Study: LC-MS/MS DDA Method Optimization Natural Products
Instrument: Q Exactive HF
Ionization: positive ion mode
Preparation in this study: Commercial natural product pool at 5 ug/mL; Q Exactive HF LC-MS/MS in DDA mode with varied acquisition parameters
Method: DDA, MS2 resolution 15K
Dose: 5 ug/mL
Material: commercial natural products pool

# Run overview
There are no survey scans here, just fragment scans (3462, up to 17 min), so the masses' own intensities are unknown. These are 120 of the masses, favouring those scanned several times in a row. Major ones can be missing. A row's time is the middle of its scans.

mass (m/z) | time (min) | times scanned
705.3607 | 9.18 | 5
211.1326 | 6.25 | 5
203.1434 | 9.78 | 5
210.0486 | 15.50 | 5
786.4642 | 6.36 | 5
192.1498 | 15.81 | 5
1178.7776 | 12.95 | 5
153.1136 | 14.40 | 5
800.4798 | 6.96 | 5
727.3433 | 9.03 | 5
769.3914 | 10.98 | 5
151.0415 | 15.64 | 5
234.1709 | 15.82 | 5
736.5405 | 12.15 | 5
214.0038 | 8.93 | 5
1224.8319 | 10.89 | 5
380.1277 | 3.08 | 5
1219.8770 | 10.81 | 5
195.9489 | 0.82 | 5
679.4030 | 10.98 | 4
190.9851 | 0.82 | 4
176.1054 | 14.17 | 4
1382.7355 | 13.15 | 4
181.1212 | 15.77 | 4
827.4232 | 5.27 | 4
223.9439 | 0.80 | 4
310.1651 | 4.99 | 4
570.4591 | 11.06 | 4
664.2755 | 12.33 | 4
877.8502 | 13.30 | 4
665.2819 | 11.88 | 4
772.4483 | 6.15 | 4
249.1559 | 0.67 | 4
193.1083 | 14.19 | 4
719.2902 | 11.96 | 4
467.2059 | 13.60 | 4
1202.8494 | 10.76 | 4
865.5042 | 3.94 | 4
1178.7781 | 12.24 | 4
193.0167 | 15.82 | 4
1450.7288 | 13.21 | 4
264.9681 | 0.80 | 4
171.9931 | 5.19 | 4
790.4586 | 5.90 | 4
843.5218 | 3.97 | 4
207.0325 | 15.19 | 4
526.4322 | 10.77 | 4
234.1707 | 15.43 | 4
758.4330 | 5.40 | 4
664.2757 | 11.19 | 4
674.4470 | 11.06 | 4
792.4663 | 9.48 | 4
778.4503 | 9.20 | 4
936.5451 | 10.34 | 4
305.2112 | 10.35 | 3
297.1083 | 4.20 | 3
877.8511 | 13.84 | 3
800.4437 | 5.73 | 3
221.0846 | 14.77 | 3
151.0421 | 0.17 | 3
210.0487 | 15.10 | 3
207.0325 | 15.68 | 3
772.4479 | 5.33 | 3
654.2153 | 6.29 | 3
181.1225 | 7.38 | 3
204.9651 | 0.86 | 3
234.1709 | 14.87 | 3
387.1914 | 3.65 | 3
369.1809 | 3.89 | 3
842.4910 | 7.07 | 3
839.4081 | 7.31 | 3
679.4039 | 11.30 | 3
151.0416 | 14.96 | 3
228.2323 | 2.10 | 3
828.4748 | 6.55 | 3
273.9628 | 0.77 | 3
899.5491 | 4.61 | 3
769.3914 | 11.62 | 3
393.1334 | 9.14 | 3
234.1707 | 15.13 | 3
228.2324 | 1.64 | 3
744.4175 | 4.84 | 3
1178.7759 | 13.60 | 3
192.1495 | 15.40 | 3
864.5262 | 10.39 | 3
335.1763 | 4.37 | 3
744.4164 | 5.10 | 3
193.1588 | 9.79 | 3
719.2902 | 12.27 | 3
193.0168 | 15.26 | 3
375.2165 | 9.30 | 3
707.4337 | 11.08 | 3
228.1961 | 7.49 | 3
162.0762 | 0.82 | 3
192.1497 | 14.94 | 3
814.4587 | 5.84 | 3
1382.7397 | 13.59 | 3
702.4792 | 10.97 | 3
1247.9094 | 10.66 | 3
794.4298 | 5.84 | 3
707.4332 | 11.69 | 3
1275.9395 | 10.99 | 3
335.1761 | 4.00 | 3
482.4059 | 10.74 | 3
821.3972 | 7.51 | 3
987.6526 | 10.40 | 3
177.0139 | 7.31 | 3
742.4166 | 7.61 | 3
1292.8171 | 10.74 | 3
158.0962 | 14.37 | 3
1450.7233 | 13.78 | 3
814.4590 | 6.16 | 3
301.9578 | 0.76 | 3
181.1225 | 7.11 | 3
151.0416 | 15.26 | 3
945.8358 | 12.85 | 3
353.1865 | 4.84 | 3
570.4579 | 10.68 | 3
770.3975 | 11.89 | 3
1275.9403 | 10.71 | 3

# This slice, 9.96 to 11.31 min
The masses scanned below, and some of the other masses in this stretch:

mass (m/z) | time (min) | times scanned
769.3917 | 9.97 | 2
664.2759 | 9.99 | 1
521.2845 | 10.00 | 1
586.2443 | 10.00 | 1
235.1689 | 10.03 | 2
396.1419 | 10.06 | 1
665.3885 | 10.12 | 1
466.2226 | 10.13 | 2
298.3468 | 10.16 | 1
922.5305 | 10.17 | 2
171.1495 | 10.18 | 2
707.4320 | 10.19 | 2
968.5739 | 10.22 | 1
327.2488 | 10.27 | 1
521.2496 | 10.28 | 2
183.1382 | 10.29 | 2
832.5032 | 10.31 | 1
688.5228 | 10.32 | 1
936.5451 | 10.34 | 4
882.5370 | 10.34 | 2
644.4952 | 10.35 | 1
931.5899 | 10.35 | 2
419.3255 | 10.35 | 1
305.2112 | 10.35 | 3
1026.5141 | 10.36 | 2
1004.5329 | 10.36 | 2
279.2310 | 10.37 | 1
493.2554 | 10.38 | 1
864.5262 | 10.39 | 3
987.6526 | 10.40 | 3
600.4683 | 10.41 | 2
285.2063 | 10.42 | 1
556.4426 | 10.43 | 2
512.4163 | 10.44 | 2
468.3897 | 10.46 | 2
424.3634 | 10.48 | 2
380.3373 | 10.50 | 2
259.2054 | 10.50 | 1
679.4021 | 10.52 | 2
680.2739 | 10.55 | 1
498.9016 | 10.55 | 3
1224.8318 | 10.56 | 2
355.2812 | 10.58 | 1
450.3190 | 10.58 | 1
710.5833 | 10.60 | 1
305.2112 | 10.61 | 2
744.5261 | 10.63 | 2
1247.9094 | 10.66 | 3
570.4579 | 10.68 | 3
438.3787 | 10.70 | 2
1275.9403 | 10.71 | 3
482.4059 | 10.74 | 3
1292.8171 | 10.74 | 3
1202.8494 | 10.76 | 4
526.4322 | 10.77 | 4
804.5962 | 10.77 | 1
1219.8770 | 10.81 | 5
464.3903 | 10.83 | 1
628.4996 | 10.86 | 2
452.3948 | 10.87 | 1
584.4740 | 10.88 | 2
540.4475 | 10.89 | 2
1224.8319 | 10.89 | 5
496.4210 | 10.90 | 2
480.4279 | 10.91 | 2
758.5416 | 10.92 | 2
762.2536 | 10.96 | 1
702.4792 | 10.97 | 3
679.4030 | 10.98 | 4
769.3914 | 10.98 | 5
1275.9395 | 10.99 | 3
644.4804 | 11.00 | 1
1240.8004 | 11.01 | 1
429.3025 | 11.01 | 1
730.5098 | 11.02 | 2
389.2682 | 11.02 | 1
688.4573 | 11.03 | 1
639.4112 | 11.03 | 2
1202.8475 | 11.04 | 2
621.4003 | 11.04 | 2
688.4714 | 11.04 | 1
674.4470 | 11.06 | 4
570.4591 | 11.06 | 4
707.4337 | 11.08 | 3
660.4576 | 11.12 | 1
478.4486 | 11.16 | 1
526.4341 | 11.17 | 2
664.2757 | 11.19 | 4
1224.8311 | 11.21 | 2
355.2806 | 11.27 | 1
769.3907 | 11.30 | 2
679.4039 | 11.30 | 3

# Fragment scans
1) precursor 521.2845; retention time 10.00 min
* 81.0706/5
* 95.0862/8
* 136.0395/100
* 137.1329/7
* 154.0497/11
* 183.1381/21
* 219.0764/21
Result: Tentative formulas, best first: C27H41N2O8+ 0.10. Small ions: 137.1329 C10H17+, 95.0862 C7H11+, 81.0706 C6H9+.

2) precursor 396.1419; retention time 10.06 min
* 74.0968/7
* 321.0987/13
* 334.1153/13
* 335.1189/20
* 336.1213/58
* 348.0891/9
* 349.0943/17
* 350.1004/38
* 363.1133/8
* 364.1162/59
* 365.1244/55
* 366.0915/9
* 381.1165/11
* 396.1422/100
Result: Best ion formula, uncertain: C20H23NNaO6+. (p = 0.59).
Peak formulas, by exact mass: 74.0968 C4H12N+ | 336.1213 C18H19NNaO4+ loss of C2H4O2 | 350.1004 C18H17NNaO5+ loss of C2H6O | 364.1162 C19H19NNaO5+ loss of CH4O | 365.1244 C19H20NNaO5+• | 396.1422 C20H23NNaO6+ precursor

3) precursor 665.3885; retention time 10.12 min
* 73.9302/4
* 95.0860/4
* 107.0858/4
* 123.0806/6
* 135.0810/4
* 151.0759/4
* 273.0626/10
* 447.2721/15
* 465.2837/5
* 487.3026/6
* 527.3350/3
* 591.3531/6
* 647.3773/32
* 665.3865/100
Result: Tentatively 3-O-Demethylmonensin B, CC1CC(C)C(O)(CO)OC1C1CC(C)C(C2(C)CCC(C3(C)CCC4(CC(O)C(C)C(C(C)C(O)C(C)C(=O)O)O4)O3)O2)O1 or a related isomer (C34H58O11, [M+Na]+). (p = 0.51).
Chance of each structure for C34H58O11 [M+Na]+: 3-O-Demethylmonensin B, CC1CC(C)C(O)(CO)OC1C1CC(C)C(C2(C)CCC(C3(C)CCC4(CC(O)C(C)C(C(C)C(O)C(C)C(=O)O)O4)O3)O2)O1: 0.27 | something else: 0.73
Peak formulas, by exact mass: 95.0860 C7H11+ | 107.0858 C8H11+ | 123.0806 C8H11O+ | 135.0810 C9H11O+ | 151.0759 C9H11O2+ | 447.2721 C24H40NaO6+ | 487.3026 C27H44NaO6+ | 527.3350 C30H48NaO6+ | 647.3773 C34H56NaO10+ loss of H2O | 665.3865 C34H58NaO11+ precursor

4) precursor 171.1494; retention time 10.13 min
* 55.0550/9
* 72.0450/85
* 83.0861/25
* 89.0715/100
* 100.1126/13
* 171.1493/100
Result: C9H19N2O+; most likely C9H18N2O as [M+H]+. No structure assigned. (p = 0.90).
Chance of each structure for C9H18N2O [M+H]+: 3-Cyclohexyl-1,1-dimethylurea, CN(C)C(=O)NC1CCCCC1: 0.15 | something else: 0.85
Peak formulas, by exact mass: 55.0550 C4H7+ | 72.0450 C3H6NO+ loss of C6H13N | 83.0861 C6H11+ loss of C3H8N2O | 89.0715 C3H9N2O+ loss of C6H10 | 100.1126 C6H14N+ loss of C3H5NO | 171.1493 C9H19N2O+ precursor

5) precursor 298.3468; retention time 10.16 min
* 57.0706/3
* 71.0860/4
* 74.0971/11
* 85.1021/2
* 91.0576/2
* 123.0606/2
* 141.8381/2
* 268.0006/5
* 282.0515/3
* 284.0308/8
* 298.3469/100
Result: Ion formula C20H44N+; adduct and structure open. A better scan would help confirm this.

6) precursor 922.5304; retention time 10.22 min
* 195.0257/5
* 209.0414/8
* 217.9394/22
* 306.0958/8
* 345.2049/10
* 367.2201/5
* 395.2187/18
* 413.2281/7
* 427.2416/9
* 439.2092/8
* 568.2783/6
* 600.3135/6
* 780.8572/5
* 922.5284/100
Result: Ion formula C50H77NNaO13+; adduct and structure open. (p = 0.98).
Peak formulas, by exact mass: 209.0414 C8H10NaO5+ | 306.0958 C13H17NNaO6+ | 345.2049 C19H30NaO4+ | 395.2187 C23H32NaO4+ | 413.2281 C32H29+ | 439.2092 C24H32NaO6+ | 568.2783 C28H42NO11+ | 600.3135 C31H47NNaO9+ | 922.5284 C50H77NNaO13+ precursor

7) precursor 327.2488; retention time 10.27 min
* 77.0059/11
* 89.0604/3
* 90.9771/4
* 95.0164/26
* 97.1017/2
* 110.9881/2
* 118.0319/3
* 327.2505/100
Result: Small ions: 97.1017 C7H13+, 89.0604 C4H9O2+.

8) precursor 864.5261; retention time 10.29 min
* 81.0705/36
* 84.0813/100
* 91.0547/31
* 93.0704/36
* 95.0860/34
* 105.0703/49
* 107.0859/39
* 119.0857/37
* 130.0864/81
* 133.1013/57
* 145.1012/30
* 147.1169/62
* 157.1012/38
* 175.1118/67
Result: Best ion formula, uncertain: C50H74NO11+. (p = 0.69).
Chance of each structure for C50H77NO13 [M+H-2H2O]+: COC1CC(CC(C)C2CC(=O)C(C)C=C(C)C(O)C(OC)C(=O)C(C)CC(C)C=CC=CC=C(C)C(O)CC3CCC(C)C(O)(O3)C(=O)C(=O)N3CCCCC3C(=O)O2)CCC1O: 0.17 | 41-O-demethylrapamycin, COC1CC2CCC(C)C(O)(O2)C(=O)C(=O)N2CCCCC2C(=O)OC(C(C)CC2CCC(O)C(O)C2)CC(=O)C(C)C=C(C)C(O)C(OC)C(=O)C(C)CC(C)C=CC=CC=C1C: 0.03 | something else: 0.80
Peak formulas, by exact mass: 81.0705 C6H9+ | 84.0813 C5H10N+ | 91.0547 C7H7+ | 93.0704 C7H9+ | 95.0860 C7H11+ | 105.0703 C8H9+ | 107.0859 C8H11+ | 119.0857 C9H11+ | 130.0864 C6H12NO2+ | 133.1013 C10H13+ | 145.1012 C11H13+ | 147.1169 C11H15+ | 157.1012 C12H13+ | 175.1118 C12H15O+

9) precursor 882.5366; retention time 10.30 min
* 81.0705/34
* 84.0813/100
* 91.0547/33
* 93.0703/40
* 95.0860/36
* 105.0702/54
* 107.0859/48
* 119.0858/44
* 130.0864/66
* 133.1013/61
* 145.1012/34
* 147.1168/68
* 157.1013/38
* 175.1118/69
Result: Best ion formula, uncertain: C50H76NO12+. (p = 0.81).
Chance of each structure: COC1CC(CC(C)C2CC(=O)C(C)=CC(C)C(O)C(OC)C(=O)C(C)CC(C)C=CC=CC=C(C)C(O)CC3CCC(C)C(O)(O3)C(=O)C(=O)N3CCCCC3C(=O)O2)CCC1O as [M+H-H2O]+: 0.18 | COC1CC(CC(C)C2CC(=O)C(C)C=C(C)C(O)C(OC)C(=O)C(C)CC(C)C=CC=CC=C(C)C=CC3CCC(C)C(O)(O3)C(=O)C(=O)N3CCCCC3C(=O)O2)CCC1O as [M+H]+: 0.05 | 41-O-demethylrapamycin, COC1CC2CCC(C)C(O)(O2)C(=O)C(=O)N2CCCCC2C(=O)OC(C(C)CC2CCC(O)C(O)C2)CC(=O)C(C)C=C(C)C(O)C(OC)C(=O)C(C)CC(C)C=CC=CC=C1C as [M+H-H2O]+: 0.03 | something else: 0.74
Peak formulas, by exact mass: 81.0705 C6H9+ | 84.0813 C5H10N+ | 91.0547 C7H7+ | 93.0703 C7H9+ | 95.0860 C7H11+ | 105.0702 C8H9+ | 107.0859 C8H11+ | 119.0858 C9H11+ | 130.0864 C6H12NO2+ | 133.1013 C10H13+ | 145.1012 C11H13+ | 147.1168 C11H15+ | 157.1013 C12H13+ | 175.1118 C12H15O+

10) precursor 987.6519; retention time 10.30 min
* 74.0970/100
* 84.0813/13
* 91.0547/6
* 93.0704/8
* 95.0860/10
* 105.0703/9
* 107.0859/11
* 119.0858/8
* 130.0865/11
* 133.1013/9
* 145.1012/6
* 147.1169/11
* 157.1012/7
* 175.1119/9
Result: Tentatively CCOC1CCC(CC(C)C2CC(=O)C(C)C=C(C)C(OCC)C(OC)C(=O)C(C)CC(C)C=CC=CC=C(C)C(OC)CC3CCC(C)C(O)(O3)C(=O)C(=O)N3CCCCC3C(=O)O2)CC1OC or a related isomer (C55H87NO13, [M+NH4]+). (p = 0.52).
Chance of each structure for C55H87NO13 [M+NH4]+: CCCCOC1CCC(CC(C)C2CC(=O)C(C)C=C(C)C(O)C(OC)C(=O)C(C)CC(C)C=CC=CC=C(C)C(OC)CC3CCC(C)C(O)(O3)C(=O)C(=O)N3CCCCC3C(=O)O2)CC1OC: 0.06 | CCOC1CCC(CC(C)C2CC(=O)C(C)C=C(C)C(OCC)C(OC)C(=O)C(C)CC(C)C=CC=CC=C(C)C(OC)CC3CCC(C)C(O)(O3)C(=O)C(=O)N3CCCCC3C(=O)O2)CC1OC: 0.06 | C=C1C(C)CC(C)C=CC=CC=C(C)C(OC)CC2CCC(C)C(O)(O2)C(=O)C(=O)N2CCCCC2C(=O)OC(C(C)CC2CCC(OCCOC)C(OC)C2)CC(=O)C(C)C=C(C)C(O)C1OC: 0.05 | CCCOC1CCC(CC(C)C2CC(=O)C(C)C=C(C)C(OC)C(OC)C(=O)C(C)CC(C)C=CC=CC=C(C)C(OC)CC3CCC(C)C(O)(O3)C(=O)C(=O)N3CCCCC3C(=O)O2)CC1OC: 0.04 | something else: 0.79
Peak formulas, by exact mass: 74.0970 C4H12N+ | 84.0813 C5H10N+ | 91.0547 C7H7+ | 93.0704 C7H9+ | 95.0860 C7H11+ | 105.0703 C8H9+ | 107.0859 C8H11+ | 119.0858 C9H11+ | 130.0865 C6H12NO2+ | 133.1013 C10H13+ | 145.1012 C11H13+ | 147.1169 C11H15+ | 157.1012 C12H13+ | 175.1119 C12H15O+

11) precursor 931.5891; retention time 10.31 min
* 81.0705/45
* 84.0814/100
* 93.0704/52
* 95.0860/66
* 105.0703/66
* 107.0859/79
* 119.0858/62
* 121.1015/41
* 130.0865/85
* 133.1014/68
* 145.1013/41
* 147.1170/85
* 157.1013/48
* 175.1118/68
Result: Likely Rapamycin, COC1CC2CCC(C)C(O)(O2)C(=O)C(=O)N2CCCCC2C(=O)OC(C(C)CC2CCC(O)C(OC)C2)CC(=O)C(C)C=C(C)C(O)C(OC)C(=O)C(C)CC(C)C=CC=CC=C1C (C51H79NO13, [M+NH4]+). (p = 0.78).
Chance of each structure for C51H79NO13 [M+NH4]+: Rapamycin, COC1CC2CCC(C)C(O)(O2)C(=O)C(=O)N2CCCCC2C(=O)OC(C(C)CC2CCC(O)C(OC)C2)CC(=O)C(C)C=C(C)C(O)C(OC)C(=O)C(C)CC(C)C=CC=CC=C1C: 0.78 | Seco Rapamycin, COC(CC1CCC(C)C(O)(C(=O)C(=O)N2CCCCC2C(=O)O)O1)C(C)=CC=CC=CC(C)CC(C)C(=O)C(OC)C(O)C(C)=CC(C)C(=O)C=CC(C)CC1CCC(O)C(OC)C1: 0.04 | something else: 0.18
Peak formulas, by exact mass: 81.0705 C6H9+ | 84.0814 C5H10N+ tetrahydropyridinium (piperidine type) | 93.0704 C7H9+ | 95.0860 C7H11+ | 105.0703 C8H9+ | 107.0859 C8H11+ | 119.0858 C9H11+ | 121.1015 C9H13+ | 130.0865 C6H12NO2+ | 133.1014 C10H13+ | 145.1013 C11H13+ | 147.1170 C11H15+ | 157.1013 C12H13+ | 175.1118 C12H15O+

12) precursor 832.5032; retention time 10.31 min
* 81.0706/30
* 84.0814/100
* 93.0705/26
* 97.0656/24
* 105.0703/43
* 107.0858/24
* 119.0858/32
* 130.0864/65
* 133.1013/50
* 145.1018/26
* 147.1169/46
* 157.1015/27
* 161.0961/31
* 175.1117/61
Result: Best ion formula, uncertain: C38H70N7O13+. This spectrum alone may not be enough to confirm it. (p = 0.50).
Chance of each structure for C38H69N7O13 [M+H]+: CCCCCCCCCCCCCC(=O)NC(CCCN(O)C(C)=O)C(=O)NC(CCCN(O)C(C)=O)C(=O)NC(CO)C(=O)NC(CCCN(O)C(C)=O)C(=O)O: 0.34 | something else: 0.66
Peak formulas, by exact mass: 81.0706 C6H9+ | 84.0814 C5H10N+ | 93.0705 C7H9+ | 97.0656 C6H9O+ | 105.0703 C8H9+ | 107.0858 C8H11+ | 119.0858 C9H11+ | 130.0864 C6H12NO2+ | 133.1013 C10H13+ | 145.1018 C11H13+ | 147.1169 C11H15+ | 157.1015 C12H13+ | 161.0961 C11H13O+ | 175.1117 C12H15O+

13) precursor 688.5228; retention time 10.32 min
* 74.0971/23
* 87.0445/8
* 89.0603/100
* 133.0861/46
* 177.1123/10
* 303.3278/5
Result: Best ion formula, uncertain: C34H74NO12+. (p = 0.89).
Peak formulas, by exact mass: 87.0445 C4H7O2+ | 89.0603 C4H9O2+ | 133.0861 C6H13O3+ | 177.1123 C8H17O4+

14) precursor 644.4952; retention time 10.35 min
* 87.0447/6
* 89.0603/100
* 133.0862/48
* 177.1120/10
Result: C32H70NO11+; most likely C32H66O11 as [M+NH4]+. No structure assigned. (p = 0.89). Class: Organooxygen compounds.
Chance of each structure for C32H66O11 [M+NH4]+: CCCCCCCCCCCCOCCOCCOCCOCCOCCOCCOCCOCCOCCOCCO: 0.37 | CC(C)CC(C)CC(CC(C)C)OCCOCCOCCOCCOCCOCCOCCOCCOCCOCCO: 0.06 | CCCCCCCCCCC(C)OCCOCCOCCOCCOCCOCCOCCOCCOCCOCCO (in silico): 0.04 | something else: 0.53
Peak formulas, by exact mass: 87.0447 C4H7O2+ | 89.0603 C4H9O2+ | 133.0862 C6H13O3+ | 177.1120 C8H17O4+

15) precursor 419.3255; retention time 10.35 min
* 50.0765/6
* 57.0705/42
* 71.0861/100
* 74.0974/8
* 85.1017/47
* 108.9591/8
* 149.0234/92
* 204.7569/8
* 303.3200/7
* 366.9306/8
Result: Small ions: 85.1017 C6H13+, 71.0861 C5H11+, 57.0705 C4H9+.

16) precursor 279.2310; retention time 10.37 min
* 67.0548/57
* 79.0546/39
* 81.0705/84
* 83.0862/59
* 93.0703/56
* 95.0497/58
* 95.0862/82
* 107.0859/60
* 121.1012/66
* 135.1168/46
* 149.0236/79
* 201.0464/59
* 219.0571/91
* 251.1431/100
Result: Ion formula C18H31O2+; adduct and structure open. (p = 1.00).
Peak formulas, by exact mass: 67.0548 C5H7+ | 79.0546 C6H7+ | 81.0705 C6H9+ | 83.0862 C6H11+ | 93.0703 C7H9+ | 95.0497 C6H7O+ | 95.0862 C7H11+ | 107.0859 C8H11+ | 121.1012 C9H13+ | 135.1168 C10H15+

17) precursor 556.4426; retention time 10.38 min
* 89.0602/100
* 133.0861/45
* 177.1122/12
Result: Likely Octaethylene glycol monododecyl ether, CCCCCCCCCCCCOCCOCCOCCOCCOCCOCCOCCOCCO or a close isomer (C28H58O9, [M+NH4]+). (p = 0.73).
Peak formulas, by exact mass: 89.0602 C4H9O2+ | 133.0861 C6H13O3+ | 177.1122 C8H17O4+

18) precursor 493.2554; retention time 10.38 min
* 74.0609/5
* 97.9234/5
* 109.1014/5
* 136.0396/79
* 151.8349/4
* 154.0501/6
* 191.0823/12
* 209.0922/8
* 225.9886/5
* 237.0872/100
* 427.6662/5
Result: Tentatively CCCCC1C(=O)OC(C)C(NC(=O)c2cccc(N)c2O)C(=O)OC(C)C1OC(=O)CC(C)C or a related isomer (C25H36N2O8, [M+H]+). (p = 0.51).
Chance of each structure for C25H36N2O8 [M+H]+: CCCCC1C(=O)OC(C)C(NC(=O)c2cccc(N)c2O)C(=O)OC(C)C1OC(=O)CC(C)C: 0.38 | CCCCC1C(=O)OC(C)C(NC(=O)c2cccc(N)c2O)C(=O)OC(C)C1OC(=O)C(C)CC (in silico): 0.03 | something else: 0.59
Peak formulas, by exact mass: 74.0609 C3H8NO+ | 109.1014 C8H13+ | 136.0396 C7H6NO2+ | 154.0501 C7H8NO3+ | 191.0823 C10H11N2O2+ | 209.0922 C10H13N2O3+ | 237.0872 C11H13N2O4+

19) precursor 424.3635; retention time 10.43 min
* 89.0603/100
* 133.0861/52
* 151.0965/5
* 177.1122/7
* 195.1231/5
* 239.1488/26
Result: Likely Laureth-5, CCCCCCCCCCCCOCCOCCOCCOCCOCCO or a close isomer (C22H46O6, [M+NH4]+). (p = 0.77).
Chance of each structure for C22H46O6 [M+NH4]+: Laureth-5, CCCCCCCCCCCCOCCOCCOCCOCCOCCO: 0.48 | CCCCCCCCCCC(C)OCCOCCOCCOCCOCCO: 0.17 | CCCCCCCCCC(CC)OCCOCCOCCOCCOCCO: 0.09 | CCCCCCCC(CCCC)OCCOCCOCCOCCOCCO: 0.04 | something else: 0.22
Peak formulas, by exact mass: 151.0965 C6H15O4+ | 195.1231 C8H19O5+ | 239.1488 C10H23O6+

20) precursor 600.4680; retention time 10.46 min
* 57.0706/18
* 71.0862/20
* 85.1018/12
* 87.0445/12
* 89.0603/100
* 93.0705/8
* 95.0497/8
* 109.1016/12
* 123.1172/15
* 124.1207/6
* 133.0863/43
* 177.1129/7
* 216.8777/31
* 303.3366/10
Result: Tentatively Polidocanol, CCCCCCCCCCCCOCCOCCOCCOCCOCCOCCOCCOCCOCCO or a related isomer (C30H62O10, [M+NH4]+). (p = 0.57).
Peak formulas, by exact mass: 57.0706 C4H9+ | 71.0862 C5H11+ | 85.1018 C6H13+ | 87.0445 C4H7O2+ | 89.0603 C4H9O2+ | 93.0705 C7H9+ | 95.0497 C6H7O+ | 109.1016 C8H13+ | 123.1172 C9H15+ | 133.0863 C6H13O3+ | 177.1129 C8H17O4+

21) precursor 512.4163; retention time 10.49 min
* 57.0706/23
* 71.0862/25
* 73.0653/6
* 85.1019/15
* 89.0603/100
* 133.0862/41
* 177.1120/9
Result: Tentatively Dodecylheptaglycol, CCCCCCCCCCCCOCCOCCOCCOCCOCCOCCOCCO or a related isomer (C26H54O8, [M+NH4]+). (p = 0.53).
Peak formulas, by exact mass: 57.0706 C4H9+ | 71.0862 C5H11+ | 73.0653 C4H9O+ | 85.1019 C6H13+ | 89.0603 C4H9O2+ | 133.0862 C6H13O3+ | 177.1120 C8H17O4+

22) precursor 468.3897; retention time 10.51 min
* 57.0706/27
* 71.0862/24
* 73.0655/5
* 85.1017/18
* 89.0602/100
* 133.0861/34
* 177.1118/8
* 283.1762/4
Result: Tentatively Hexaethylene glycol monododecyl ether, CCCCCCCCCCCCOCCOCCOCCOCCOCCOCCO or a related isomer (C24H50O7, [M+NH4]+). (p = 0.57). Class: Organooxygen compounds.
Peak formulas, by exact mass: 57.0706 C4H9+ | 71.0862 C5H11+ | 73.0655 C4H9O+ | 85.1017 C6H13+ | 283.1762 C12H27O7+

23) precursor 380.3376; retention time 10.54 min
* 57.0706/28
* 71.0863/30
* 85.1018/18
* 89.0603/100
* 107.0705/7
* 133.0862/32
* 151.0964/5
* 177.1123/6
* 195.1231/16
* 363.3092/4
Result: Likely 3,6,9,12-Tetraoxatetracosan-1-ol, CCCCCCCCCCCCOCCOCCOCCOCCO or a close isomer (C20H42O5, [M+NH4]+). (p = 0.81).
Peak formulas, by exact mass: 57.0706 C4H9+ | 71.0863 C5H11+ | 85.1018 C6H13+ | 107.0705 C4H11O3+ | 151.0964 C6H15O4+ | 195.1231 C8H19O5+

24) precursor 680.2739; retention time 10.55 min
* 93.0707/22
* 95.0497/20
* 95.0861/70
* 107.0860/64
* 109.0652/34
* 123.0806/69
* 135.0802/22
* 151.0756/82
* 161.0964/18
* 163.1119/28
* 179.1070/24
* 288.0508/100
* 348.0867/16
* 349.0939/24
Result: C36H42NO12+; most likely C36H41NO12 as [M+H]+. No structure assigned. (p = 0.71).
Peak formulas, by exact mass: 93.0707 C7H9+ | 95.0497 C6H7O+ | 95.0861 C7H11+ | 107.0860 C8H11+ | 109.0652 C7H9O+ | 123.0806 C8H11O+ | 135.0802 C9H11O+ | 151.0756 C9H11O2+ | 161.0964 C11H13O+ | 163.1119 C11H15O+ | 179.1070 C11H15O2+ | 288.0508 C14H10NO6+ | 348.0867 C20H14NO5+ | 349.0939 C20H15NO5+•

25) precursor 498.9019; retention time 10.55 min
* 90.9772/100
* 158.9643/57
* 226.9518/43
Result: Reads as salt cluster ion. (p = 0.96)

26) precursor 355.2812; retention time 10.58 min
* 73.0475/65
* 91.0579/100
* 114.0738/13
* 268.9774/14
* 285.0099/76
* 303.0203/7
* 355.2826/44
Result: Reads as siloxane background ion. A better scan would help confirm this. (p = 0.93)

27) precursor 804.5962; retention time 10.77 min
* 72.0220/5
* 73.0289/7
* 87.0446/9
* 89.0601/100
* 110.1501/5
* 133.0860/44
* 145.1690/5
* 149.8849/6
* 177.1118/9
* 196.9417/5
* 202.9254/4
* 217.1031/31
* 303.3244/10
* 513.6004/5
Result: Tentatively CCCCCCCCCCCCOCCOCCOCCOCCOP(=O)(O)OCCOCCOCCOCCOCCCCCCCCCCCC or a related isomer (C40H83O12P, [M+NH4]+). (p = 0.59).
Peak formulas, by exact mass: 73.0289 C3H5O2+ | 87.0446 C4H7O2+ | 89.0601 C4H9O2+ | 133.0860 C6H13O3+ | 177.1118 C8H17O4+

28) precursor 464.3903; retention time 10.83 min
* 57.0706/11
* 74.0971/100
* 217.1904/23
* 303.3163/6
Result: Tentative formulas, best first: C32H50NO+ 0.34. Small ions: 74.0971 C4H12N+, 57.0706 C4H9+.

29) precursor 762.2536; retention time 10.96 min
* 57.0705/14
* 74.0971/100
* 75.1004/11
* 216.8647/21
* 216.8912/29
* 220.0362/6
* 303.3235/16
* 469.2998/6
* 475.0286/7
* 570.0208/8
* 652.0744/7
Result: Small ions: 74.0971 C4H12N+, 57.0705 C4H9+.

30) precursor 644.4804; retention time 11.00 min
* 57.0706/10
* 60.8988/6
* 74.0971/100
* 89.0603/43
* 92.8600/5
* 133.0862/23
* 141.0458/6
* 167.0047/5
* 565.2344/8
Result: Small ions: 133.0862 C6H13O3+, 89.0603 C4H9O2+, 74.0971 C4H12N+.

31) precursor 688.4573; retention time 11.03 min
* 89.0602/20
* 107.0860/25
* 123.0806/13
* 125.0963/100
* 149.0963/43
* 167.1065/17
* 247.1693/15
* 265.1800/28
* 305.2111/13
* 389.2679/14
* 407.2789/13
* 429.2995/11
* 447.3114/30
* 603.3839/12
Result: Tentative formulas, best first: C35H66N3O8S+ 0.16. Small ions: 149.0963 C10H13O+, 125.0963 C8H13O+, 123.0806 C8H11O+, 107.0860 C8H11+, 89.0602 C4H9O2+.

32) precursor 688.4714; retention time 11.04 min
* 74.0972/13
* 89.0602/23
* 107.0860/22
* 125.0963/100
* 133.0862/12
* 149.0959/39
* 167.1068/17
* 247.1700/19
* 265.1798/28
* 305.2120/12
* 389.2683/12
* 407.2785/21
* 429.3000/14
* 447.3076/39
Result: Small ions: 133.0862 C6H13O3+, 125.0963 C8H13O+, 107.0860 C8H11+, 89.0602 C4H9O2+.

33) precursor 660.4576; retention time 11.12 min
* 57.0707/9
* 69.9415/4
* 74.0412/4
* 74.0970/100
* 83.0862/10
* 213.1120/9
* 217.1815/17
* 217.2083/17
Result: Tentative formulas, best first: C33H68NNaO8P+ 0.46; C35H67NO8P+ 0.09. Small ions: 83.0862 C6H11+, 74.0970 C4H12N+.

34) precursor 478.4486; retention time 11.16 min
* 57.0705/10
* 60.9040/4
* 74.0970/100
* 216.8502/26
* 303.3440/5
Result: Small ions: 74.0970 C4H12N+, 57.0705 C4H9+.

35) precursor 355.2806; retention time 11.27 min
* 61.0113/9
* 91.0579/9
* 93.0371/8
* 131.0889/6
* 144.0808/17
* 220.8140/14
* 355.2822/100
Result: Reads as siloxane background ion. A better scan would help confirm this. (p = 0.87)

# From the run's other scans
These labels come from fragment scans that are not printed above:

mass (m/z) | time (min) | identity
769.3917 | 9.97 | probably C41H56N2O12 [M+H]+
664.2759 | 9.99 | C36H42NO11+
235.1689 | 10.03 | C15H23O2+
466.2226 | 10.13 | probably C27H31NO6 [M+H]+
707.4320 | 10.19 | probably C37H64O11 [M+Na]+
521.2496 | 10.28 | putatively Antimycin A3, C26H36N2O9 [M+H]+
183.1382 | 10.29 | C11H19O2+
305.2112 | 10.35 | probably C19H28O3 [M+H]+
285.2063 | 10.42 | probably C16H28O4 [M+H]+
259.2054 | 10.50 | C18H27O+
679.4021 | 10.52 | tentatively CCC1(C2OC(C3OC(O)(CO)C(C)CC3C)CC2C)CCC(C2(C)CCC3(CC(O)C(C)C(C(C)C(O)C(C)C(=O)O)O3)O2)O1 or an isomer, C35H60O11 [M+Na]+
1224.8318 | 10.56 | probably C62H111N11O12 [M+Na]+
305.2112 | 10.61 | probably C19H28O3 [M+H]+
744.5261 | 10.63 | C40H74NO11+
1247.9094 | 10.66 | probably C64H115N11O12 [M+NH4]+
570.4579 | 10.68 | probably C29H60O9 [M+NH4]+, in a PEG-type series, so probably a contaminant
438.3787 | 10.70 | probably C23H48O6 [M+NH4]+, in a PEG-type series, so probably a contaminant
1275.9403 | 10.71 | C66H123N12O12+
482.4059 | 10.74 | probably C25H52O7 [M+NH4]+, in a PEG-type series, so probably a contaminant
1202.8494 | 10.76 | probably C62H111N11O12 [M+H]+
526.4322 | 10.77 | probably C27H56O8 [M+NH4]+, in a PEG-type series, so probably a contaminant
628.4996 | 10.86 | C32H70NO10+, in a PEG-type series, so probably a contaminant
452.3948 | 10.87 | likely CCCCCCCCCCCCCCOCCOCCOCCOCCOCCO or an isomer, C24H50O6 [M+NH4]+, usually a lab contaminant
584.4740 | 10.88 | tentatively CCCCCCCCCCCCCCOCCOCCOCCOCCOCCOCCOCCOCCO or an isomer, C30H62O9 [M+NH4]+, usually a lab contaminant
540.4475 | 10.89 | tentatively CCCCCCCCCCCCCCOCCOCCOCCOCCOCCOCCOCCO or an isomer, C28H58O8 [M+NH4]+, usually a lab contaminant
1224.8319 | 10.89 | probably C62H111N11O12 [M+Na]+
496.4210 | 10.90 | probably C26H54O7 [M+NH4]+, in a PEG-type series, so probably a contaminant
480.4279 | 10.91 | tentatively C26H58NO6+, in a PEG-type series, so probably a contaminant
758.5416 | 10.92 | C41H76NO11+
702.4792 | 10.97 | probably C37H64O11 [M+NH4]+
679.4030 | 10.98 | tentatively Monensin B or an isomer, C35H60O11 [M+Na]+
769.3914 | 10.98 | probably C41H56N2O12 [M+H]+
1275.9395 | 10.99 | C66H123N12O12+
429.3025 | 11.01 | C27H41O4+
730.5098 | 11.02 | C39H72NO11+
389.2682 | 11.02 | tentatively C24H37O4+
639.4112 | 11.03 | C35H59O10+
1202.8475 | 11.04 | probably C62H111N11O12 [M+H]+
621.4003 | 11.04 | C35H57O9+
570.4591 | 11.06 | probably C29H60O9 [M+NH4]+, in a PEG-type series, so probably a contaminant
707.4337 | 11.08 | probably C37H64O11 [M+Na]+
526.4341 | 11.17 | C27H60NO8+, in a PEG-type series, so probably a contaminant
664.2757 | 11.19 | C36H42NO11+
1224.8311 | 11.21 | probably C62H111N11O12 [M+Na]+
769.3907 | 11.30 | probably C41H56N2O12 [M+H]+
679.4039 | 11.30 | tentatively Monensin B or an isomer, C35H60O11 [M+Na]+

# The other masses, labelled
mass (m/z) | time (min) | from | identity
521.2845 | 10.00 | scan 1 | unknown
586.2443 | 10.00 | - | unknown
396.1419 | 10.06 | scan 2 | tentatively C20H23NNaO6+
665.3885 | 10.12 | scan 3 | tentatively 3-O-Demethylmonensin B or an isomer, C34H58O11 [M+Na]+
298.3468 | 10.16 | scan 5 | probably C20H44N+
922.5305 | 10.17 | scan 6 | C50H77NNaO13+
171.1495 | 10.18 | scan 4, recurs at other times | probably C9H18N2O [M+H]+ (perhaps background, or a peak's tail)
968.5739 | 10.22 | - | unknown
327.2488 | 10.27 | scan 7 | unknown
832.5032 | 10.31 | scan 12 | tentatively C38H70N7O13+
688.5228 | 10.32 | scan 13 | tentatively C34H74NO12+, in a PEG-type series, so probably a contaminant
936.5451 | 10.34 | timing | probably [M+Na]+ of the molecule that gives 931.5899 (likely Rapamycin)
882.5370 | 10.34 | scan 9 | tentatively C50H76NO12+
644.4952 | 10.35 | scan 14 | probably C32H66O11 [M+NH4]+, in a PEG-type series, so probably a contaminant
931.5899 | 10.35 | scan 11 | likely Rapamycin, C51H79NO13 [M+NH4]+
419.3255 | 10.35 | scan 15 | unknown
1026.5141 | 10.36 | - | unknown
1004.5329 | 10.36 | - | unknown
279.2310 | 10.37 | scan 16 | C18H31O2+
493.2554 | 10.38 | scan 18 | tentatively CCCCC1C(=O)OC(C)C(NC(=O)c2cccc(N)c2O)C(=O)OC(C)C1OC(=O)CC(C)C or an isomer, C25H36N2O8 [M+H]+
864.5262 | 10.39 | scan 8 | tentatively C50H74NO11+
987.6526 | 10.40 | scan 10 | tentatively CCOC1CCC(CC(C)C2CC(=O)C(C)C=C(C)C(OCC)C(OC)C(=O)C(C)CC(C)C=CC=CC=C(C)C(OC)CC3CCC(C)C(O)(O3)C(=O)C(=O)N3CCCCC3C(=O)O2)CC1OC or an isomer, C55H87NO13 [M+NH4]+
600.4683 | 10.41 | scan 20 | tentatively Polidocanol or an isomer, C30H62O10 [M+NH4]+, usually a lab contaminant
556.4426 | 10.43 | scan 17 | likely Octaethylene glycol monododecyl ether or an isomer, C28H58O9 [M+NH4]+, usually a lab contaminant
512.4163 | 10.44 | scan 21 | tentatively Dodecylheptaglycol or an isomer, C26H54O8 [M+NH4]+, usually a lab contaminant
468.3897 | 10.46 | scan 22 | tentatively Hexaethylene glycol monododecyl ether or an isomer, C24H50O7 [M+NH4]+, usually a lab contaminant
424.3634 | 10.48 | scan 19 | likely Laureth-5 or an isomer, C22H46O6 [M+NH4]+, usually a lab contaminant
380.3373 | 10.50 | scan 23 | likely 3,6,9,12-Tetraoxatetracosan-1-ol or an isomer, C20H42O5 [M+NH4]+, usually a lab contaminant
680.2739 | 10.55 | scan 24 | probably C36H41NO12 [M+H]+
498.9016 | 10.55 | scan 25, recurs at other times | probably a salt cluster ion (perhaps background, or a peak's tail)
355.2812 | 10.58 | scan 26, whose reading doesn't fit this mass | unknown
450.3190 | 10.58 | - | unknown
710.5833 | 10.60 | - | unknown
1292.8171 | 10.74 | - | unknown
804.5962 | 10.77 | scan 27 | tentatively CCCCCCCCCCCCOCCOCCOCCOCCOP(=O)(O)OCCOCCOCCOCCOCCCCCCCCCCCC or an isomer, C40H83O12P [M+NH4]+, usually a lab contaminant
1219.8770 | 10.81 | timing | probably [M+NH4]+ of the molecule that gives 1202.8494 (C62H111N11O12)
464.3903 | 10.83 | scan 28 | unknown
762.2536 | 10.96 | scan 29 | unknown
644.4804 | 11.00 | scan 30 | unknown
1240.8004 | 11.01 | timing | probably [M+K]+ of the molecule that gives 1202.8475 (C62H111N11O12)
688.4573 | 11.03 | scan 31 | unknown
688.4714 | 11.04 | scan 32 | unknown
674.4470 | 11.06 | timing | probably [M+NH4]+ of the molecule that gives 679.4030 (tentatively Monensin B or an isomer)
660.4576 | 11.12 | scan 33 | unknown
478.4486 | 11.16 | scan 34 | unknown
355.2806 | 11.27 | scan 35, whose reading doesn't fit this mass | unknown

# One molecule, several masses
- At 10.35 min, 2 masses probably come from one molecule, likely Rapamycin (C51H79NO13): 931.5899 [M+NH4]+ and 936.5451 [M+Na]+.
- At 10.76 min, 2 masses probably come from one molecule, C62H111N11O12: 1202.8494 [M+H]+ and 1219.8770 [M+NH4]+.
- At 10.98 min, 2 masses probably come from one molecule, tentatively Monensin B or an isomer (C35H60O11): 679.4030 [M+Na]+ and 674.4470 [M+NH4]+.
- At 11.04 min, 2 masses probably come from one molecule, C62H111N11O12: 1202.8475 [M+H]+ and 1240.8004 [M+K]+.